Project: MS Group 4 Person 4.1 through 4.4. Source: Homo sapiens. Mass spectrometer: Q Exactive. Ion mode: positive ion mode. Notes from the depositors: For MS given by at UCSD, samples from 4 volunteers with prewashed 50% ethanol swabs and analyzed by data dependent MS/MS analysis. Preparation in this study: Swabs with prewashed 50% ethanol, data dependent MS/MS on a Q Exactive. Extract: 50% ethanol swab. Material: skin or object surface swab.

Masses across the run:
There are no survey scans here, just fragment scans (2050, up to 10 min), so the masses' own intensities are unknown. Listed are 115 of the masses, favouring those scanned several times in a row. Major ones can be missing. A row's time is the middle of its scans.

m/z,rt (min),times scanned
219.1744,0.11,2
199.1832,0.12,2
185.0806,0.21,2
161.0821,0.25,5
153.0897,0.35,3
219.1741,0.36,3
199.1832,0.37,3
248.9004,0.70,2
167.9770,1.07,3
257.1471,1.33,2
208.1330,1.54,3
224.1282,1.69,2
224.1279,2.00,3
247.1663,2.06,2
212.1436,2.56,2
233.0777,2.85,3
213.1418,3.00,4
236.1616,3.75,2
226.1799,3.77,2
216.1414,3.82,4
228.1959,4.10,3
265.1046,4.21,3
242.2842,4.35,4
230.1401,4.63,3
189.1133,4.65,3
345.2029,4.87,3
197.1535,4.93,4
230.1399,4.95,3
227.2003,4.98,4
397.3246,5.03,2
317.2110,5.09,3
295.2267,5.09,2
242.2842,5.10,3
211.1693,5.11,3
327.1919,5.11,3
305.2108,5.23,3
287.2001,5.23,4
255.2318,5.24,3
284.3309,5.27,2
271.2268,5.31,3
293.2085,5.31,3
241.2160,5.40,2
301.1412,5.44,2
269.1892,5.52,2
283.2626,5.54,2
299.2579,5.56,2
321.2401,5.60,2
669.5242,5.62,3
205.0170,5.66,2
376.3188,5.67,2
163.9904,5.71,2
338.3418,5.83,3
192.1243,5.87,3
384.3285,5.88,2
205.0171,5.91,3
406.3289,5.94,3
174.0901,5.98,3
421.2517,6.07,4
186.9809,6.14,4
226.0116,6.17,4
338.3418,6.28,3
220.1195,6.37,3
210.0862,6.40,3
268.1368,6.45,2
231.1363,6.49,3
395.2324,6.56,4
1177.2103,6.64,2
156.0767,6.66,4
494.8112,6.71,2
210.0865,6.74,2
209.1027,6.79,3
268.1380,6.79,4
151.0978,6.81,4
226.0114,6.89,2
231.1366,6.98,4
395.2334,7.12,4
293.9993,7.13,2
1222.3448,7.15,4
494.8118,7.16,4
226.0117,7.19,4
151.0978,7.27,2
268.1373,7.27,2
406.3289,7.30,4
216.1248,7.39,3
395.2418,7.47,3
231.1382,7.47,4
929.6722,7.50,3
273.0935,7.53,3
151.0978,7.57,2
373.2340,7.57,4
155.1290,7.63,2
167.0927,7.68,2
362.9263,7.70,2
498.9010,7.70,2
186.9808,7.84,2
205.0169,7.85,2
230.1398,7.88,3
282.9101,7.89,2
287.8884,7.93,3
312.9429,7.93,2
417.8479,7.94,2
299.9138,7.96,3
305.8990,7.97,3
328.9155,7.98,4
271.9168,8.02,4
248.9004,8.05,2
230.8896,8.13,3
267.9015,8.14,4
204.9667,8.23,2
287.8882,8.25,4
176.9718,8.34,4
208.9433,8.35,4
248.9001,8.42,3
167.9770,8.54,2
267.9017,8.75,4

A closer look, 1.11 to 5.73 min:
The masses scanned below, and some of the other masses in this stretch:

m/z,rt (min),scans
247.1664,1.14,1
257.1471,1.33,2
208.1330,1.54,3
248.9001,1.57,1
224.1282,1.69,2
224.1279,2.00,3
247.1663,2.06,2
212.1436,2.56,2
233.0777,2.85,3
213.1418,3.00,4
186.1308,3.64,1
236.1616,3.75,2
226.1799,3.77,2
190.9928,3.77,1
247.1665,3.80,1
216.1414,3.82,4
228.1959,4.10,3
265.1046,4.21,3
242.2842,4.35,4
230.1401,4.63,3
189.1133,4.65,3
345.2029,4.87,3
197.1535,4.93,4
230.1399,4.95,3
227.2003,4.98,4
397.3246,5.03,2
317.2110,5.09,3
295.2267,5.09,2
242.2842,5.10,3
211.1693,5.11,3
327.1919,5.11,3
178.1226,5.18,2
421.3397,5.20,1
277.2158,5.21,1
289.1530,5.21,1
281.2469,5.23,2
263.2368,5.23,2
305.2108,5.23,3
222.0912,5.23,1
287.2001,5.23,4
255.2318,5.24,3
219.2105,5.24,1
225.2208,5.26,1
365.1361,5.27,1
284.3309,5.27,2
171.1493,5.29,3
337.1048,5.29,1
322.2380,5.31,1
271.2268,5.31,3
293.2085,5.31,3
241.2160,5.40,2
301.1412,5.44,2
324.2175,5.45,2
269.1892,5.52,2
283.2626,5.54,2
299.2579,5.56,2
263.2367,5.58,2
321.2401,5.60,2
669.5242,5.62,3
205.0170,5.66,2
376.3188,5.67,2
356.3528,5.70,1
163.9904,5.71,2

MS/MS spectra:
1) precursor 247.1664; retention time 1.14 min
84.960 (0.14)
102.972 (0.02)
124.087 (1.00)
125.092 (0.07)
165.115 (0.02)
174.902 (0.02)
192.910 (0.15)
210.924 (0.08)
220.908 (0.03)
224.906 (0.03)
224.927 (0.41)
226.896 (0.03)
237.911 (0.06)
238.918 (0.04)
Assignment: Tentative composition C12H19N6+.
Peaks:
- 124.087 = C6H10N3+

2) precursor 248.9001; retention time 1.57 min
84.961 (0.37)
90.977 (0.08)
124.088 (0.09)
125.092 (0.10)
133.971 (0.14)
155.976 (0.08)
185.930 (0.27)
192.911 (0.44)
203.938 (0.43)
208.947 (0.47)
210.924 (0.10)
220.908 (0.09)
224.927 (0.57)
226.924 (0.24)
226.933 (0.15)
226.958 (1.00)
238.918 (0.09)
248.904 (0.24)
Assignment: Likely inorganic or metal-containing ion.

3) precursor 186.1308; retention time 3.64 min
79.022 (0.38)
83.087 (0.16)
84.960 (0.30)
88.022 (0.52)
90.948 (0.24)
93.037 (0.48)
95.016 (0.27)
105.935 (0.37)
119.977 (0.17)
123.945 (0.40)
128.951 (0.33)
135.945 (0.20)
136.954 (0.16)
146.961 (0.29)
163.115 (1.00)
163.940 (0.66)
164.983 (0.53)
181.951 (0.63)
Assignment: Tentative composition C10H20NS+. Much of the strong signal is not assigned to this ion.

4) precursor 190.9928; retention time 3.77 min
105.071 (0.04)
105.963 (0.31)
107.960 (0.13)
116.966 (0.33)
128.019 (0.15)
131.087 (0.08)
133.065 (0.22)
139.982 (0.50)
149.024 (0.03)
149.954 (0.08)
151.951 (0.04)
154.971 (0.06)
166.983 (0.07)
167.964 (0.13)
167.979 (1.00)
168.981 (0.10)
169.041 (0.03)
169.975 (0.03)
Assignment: Likely inorganic or metal-containing ion.

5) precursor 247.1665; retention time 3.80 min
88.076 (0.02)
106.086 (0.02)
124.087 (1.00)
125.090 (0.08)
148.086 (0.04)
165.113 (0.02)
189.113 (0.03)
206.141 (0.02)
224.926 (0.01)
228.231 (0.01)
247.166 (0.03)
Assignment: The ion is C12H19N6+. A better scan would help confirm this.
Peaks:
- 124.087 = C6H10N3+
- 247.166 = precursor

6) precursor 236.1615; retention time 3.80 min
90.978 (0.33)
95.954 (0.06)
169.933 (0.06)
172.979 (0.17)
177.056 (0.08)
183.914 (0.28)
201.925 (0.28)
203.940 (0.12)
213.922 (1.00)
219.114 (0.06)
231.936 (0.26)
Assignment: Likely inorganic or metal-containing ion.

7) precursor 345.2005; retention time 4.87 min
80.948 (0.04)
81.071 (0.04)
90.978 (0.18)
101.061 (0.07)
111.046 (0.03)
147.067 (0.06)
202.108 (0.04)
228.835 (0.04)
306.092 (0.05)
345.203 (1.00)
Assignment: By mass alone: 147.067 C7H7N4+, 81.071 C6H9+. No confident formula. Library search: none.

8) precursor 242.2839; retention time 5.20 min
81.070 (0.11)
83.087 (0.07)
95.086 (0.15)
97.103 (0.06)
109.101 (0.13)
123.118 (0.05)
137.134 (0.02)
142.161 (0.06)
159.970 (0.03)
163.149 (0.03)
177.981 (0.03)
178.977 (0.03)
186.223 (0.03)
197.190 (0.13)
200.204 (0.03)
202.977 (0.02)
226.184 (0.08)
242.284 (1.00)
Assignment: Tentative composition C16H36N+.

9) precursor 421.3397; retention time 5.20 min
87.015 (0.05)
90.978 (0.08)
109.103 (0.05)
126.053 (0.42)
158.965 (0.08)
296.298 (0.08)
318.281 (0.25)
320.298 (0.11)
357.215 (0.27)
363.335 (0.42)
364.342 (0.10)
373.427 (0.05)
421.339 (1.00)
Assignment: The ion is C23H46N2NaO3+. This ion alone may not settle the call.

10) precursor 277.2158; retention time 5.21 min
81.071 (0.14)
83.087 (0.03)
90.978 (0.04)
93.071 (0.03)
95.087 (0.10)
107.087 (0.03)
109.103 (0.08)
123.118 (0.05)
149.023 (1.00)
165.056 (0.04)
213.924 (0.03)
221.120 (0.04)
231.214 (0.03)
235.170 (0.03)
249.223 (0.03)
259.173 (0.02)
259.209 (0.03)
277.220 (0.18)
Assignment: The ion is C18H29O2+. A better scan would help confirm this. Much of the strong signal is not assigned to this ion.

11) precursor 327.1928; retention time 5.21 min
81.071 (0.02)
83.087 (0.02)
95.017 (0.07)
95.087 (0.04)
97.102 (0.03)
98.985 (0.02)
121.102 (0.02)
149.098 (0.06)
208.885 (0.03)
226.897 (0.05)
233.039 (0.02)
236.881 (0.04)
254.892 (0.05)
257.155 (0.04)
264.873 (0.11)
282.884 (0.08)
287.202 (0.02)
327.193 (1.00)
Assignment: The ion is C19H28NaO3+. This ion alone may not settle the call.

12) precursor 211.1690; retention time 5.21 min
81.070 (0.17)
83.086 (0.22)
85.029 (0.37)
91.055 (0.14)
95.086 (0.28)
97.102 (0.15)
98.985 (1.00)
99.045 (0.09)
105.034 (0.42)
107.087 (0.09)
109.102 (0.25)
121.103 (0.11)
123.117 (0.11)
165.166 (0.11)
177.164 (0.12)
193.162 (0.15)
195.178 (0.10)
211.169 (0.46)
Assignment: C13H23O2+; most likely C13H22O2 as [M+H]+. No structure assigned.

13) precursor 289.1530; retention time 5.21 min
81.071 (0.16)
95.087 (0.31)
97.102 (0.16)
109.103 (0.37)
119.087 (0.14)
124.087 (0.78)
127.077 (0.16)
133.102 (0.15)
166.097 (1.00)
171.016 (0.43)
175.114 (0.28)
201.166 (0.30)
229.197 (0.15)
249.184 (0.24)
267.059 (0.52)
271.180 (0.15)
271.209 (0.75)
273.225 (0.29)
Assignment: By mass alone: 166.097 C8H12N3O+, 124.087 C6H10N3+. No confident formula. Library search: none.

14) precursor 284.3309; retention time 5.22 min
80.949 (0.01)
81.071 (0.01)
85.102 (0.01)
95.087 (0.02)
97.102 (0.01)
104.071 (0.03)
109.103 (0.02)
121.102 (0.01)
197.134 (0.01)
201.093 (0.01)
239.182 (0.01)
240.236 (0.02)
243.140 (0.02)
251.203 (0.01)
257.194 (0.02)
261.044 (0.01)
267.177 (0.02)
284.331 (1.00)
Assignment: Tentative composition C19H42N+.

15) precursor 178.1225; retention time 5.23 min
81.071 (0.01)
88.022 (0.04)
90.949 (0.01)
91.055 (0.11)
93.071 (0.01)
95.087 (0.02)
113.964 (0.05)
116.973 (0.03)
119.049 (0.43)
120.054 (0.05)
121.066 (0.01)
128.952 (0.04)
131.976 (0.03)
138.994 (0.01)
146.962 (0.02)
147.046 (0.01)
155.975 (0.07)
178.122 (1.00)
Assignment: The ion is C11H16NO+. A better scan would help confirm this.
Peaks:
- 91.055 = C7H7+ (C4H9NO lost)
- 119.049 = C8H7O+ (C3H9N lost)
- 178.122 = precursor

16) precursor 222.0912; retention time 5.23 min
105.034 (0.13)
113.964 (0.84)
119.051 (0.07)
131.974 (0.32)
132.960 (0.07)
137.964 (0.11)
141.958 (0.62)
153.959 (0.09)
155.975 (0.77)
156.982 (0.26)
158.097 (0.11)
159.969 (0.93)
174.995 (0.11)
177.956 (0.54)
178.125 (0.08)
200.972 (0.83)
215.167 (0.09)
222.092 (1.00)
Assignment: Likely iron adduct ion: FeC8H22O3+.

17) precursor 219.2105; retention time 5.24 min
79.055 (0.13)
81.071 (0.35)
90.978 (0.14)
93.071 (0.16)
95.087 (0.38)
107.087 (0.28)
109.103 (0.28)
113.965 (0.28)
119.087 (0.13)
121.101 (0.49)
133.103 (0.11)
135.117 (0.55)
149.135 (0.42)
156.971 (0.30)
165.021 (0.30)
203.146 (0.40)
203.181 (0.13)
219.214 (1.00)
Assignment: The ion is C16H27+. A better scan would help confirm this.

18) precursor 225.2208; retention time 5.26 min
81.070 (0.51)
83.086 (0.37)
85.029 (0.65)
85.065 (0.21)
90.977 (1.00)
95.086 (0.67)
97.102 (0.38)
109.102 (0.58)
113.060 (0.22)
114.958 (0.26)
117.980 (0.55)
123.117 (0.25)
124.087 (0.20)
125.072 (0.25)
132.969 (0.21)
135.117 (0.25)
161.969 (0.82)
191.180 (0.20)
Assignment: C15H29O+; most likely C15H28O as [M+H]+. No structure assigned. Much of the strong signal is not assigned to this ion.

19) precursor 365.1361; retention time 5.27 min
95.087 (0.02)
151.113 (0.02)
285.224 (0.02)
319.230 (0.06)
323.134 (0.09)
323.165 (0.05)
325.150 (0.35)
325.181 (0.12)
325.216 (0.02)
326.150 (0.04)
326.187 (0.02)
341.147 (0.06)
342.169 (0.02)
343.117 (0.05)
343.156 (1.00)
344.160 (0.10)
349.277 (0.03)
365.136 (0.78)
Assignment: The ion is C20H22NaO5+. This ion alone may not settle the call. Much of the strong signal is not assigned to this ion.

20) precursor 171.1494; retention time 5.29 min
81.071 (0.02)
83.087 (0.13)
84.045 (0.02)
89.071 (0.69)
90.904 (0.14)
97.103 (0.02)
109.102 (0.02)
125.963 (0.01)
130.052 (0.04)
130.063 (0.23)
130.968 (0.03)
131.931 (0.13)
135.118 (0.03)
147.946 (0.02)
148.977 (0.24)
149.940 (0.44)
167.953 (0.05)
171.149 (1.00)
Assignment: Tentative composition C9H19N2O+. This spectrum alone may not be enough to confirm it.

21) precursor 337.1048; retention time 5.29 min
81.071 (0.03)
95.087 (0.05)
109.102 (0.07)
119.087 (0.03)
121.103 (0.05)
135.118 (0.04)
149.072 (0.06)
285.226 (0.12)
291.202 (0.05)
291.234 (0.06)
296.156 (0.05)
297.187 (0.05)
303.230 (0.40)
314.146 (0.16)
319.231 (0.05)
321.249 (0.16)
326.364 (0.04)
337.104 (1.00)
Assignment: Tentative composition C18H18NaO5+. A better scan would help confirm this.

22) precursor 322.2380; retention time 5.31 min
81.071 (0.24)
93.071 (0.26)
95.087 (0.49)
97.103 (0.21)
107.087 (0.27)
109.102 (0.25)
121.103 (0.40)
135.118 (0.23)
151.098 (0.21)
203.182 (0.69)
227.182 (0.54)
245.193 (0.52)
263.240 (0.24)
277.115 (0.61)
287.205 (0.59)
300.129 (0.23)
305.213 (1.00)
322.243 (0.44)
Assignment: Tentative composition C19H32NO3+. This ion alone may not settle the call.

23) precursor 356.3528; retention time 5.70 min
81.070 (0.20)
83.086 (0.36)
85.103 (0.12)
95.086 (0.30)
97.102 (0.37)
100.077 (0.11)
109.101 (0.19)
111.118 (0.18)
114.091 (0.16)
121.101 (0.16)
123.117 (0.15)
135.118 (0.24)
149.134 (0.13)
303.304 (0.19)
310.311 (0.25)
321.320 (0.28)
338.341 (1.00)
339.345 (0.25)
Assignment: C22H46NO2+; most likely C22H45NO2 as [M+H]+. No structure assigned. Class: Fatty Acyls.
Peaks:
- 81.070 = C6H9+
- 83.086 = C6H11+
- 95.086 = C7H11+
- 97.102 = C7H13+
- 109.101 = C8H13+
- 114.091 = C6H12NO+
- 121.101 = C9H13+
- 123.117 = C9H15+
- 310.311 = C20H40NO+ (C2H6O lost)
- 338.341 = C22H44NO+ (H2O lost)

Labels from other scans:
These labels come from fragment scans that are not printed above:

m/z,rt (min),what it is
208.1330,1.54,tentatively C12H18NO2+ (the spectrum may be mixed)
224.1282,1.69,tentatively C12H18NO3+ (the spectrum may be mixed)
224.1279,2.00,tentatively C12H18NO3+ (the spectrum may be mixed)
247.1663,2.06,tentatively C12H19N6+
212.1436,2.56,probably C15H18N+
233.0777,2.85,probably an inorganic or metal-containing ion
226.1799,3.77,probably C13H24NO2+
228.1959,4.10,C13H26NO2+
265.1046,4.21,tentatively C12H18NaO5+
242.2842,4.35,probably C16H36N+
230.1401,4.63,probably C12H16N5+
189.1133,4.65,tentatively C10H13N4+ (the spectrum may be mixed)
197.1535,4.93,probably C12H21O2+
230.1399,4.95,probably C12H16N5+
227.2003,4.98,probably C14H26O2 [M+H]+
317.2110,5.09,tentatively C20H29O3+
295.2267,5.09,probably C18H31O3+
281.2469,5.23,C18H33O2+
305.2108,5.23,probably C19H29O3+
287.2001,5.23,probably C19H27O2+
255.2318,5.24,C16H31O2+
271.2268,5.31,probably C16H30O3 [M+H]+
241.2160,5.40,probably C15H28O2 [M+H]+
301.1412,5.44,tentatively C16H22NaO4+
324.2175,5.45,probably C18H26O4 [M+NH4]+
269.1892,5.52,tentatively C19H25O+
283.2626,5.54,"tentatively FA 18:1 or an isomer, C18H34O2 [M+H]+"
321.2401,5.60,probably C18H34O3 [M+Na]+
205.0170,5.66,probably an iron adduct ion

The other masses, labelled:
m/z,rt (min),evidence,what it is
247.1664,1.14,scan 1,tentatively C12H19N6+
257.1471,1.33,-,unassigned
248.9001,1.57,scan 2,probably an inorganic or metal-containing ion
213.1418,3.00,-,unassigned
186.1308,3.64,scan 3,tentatively C10H20NS+ (the spectrum may be mixed)
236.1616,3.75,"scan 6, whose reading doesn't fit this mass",unassigned
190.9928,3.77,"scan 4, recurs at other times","probably an inorganic or metal-containing ion (perhaps background, or a peak's tail)"
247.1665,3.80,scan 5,probably C12H19N6+
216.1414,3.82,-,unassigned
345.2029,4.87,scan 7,unassigned
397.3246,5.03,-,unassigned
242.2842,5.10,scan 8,tentatively C16H36N+
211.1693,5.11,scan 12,probably C13H22O2 [M+H]+
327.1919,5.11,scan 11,probably C19H28NaO3+
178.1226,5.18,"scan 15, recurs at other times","probably C11H16NO+ (perhaps background, or a peak's tail)"
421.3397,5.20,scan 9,probably C23H46N2NaO3+
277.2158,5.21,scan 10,probably C18H29O2+ (the spectrum may be mixed)
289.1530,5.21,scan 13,unassigned
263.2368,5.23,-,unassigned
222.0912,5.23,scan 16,probably an iron adduct ion
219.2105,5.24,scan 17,probably C16H27+
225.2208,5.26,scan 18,probably C15H28O [M+H]+ (the spectrum may be mixed)
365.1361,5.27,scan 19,probably C20H22NaO5+ (the spectrum may be mixed)
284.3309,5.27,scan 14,tentatively C19H42N+
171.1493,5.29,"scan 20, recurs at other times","tentatively C9H19N2O+ (perhaps background, or a peak's tail)"
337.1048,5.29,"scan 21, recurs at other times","tentatively C18H18NaO5+ (perhaps background, or a peak's tail)"
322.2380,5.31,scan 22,tentatively C19H32NO3+
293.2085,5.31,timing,probably [M+Na]+ of the molecule that gives 271.2268 (C16H30O3)
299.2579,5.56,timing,probably [M+H]+ of the molecule that gives 321.2401 (C18H34O3)
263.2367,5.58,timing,probably [M+H-2H2O]+ of the molecule that gives 321.2401 (C18H34O3)
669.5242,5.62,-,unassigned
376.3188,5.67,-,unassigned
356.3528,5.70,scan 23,probably C22H45NO2 [M+H]+
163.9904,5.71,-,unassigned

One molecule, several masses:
- At 5.31 min, 2 masses probably come from one molecule, C16H30O3: 271.2268 [M+H]+ and 293.2085 [M+Na]+.
- At 5.60 min, 3 masses probably come from one molecule, C18H34O3: 321.2401 [M+Na]+, 299.2579 [M+H]+ and 263.2367 [M+H-2H2O]+.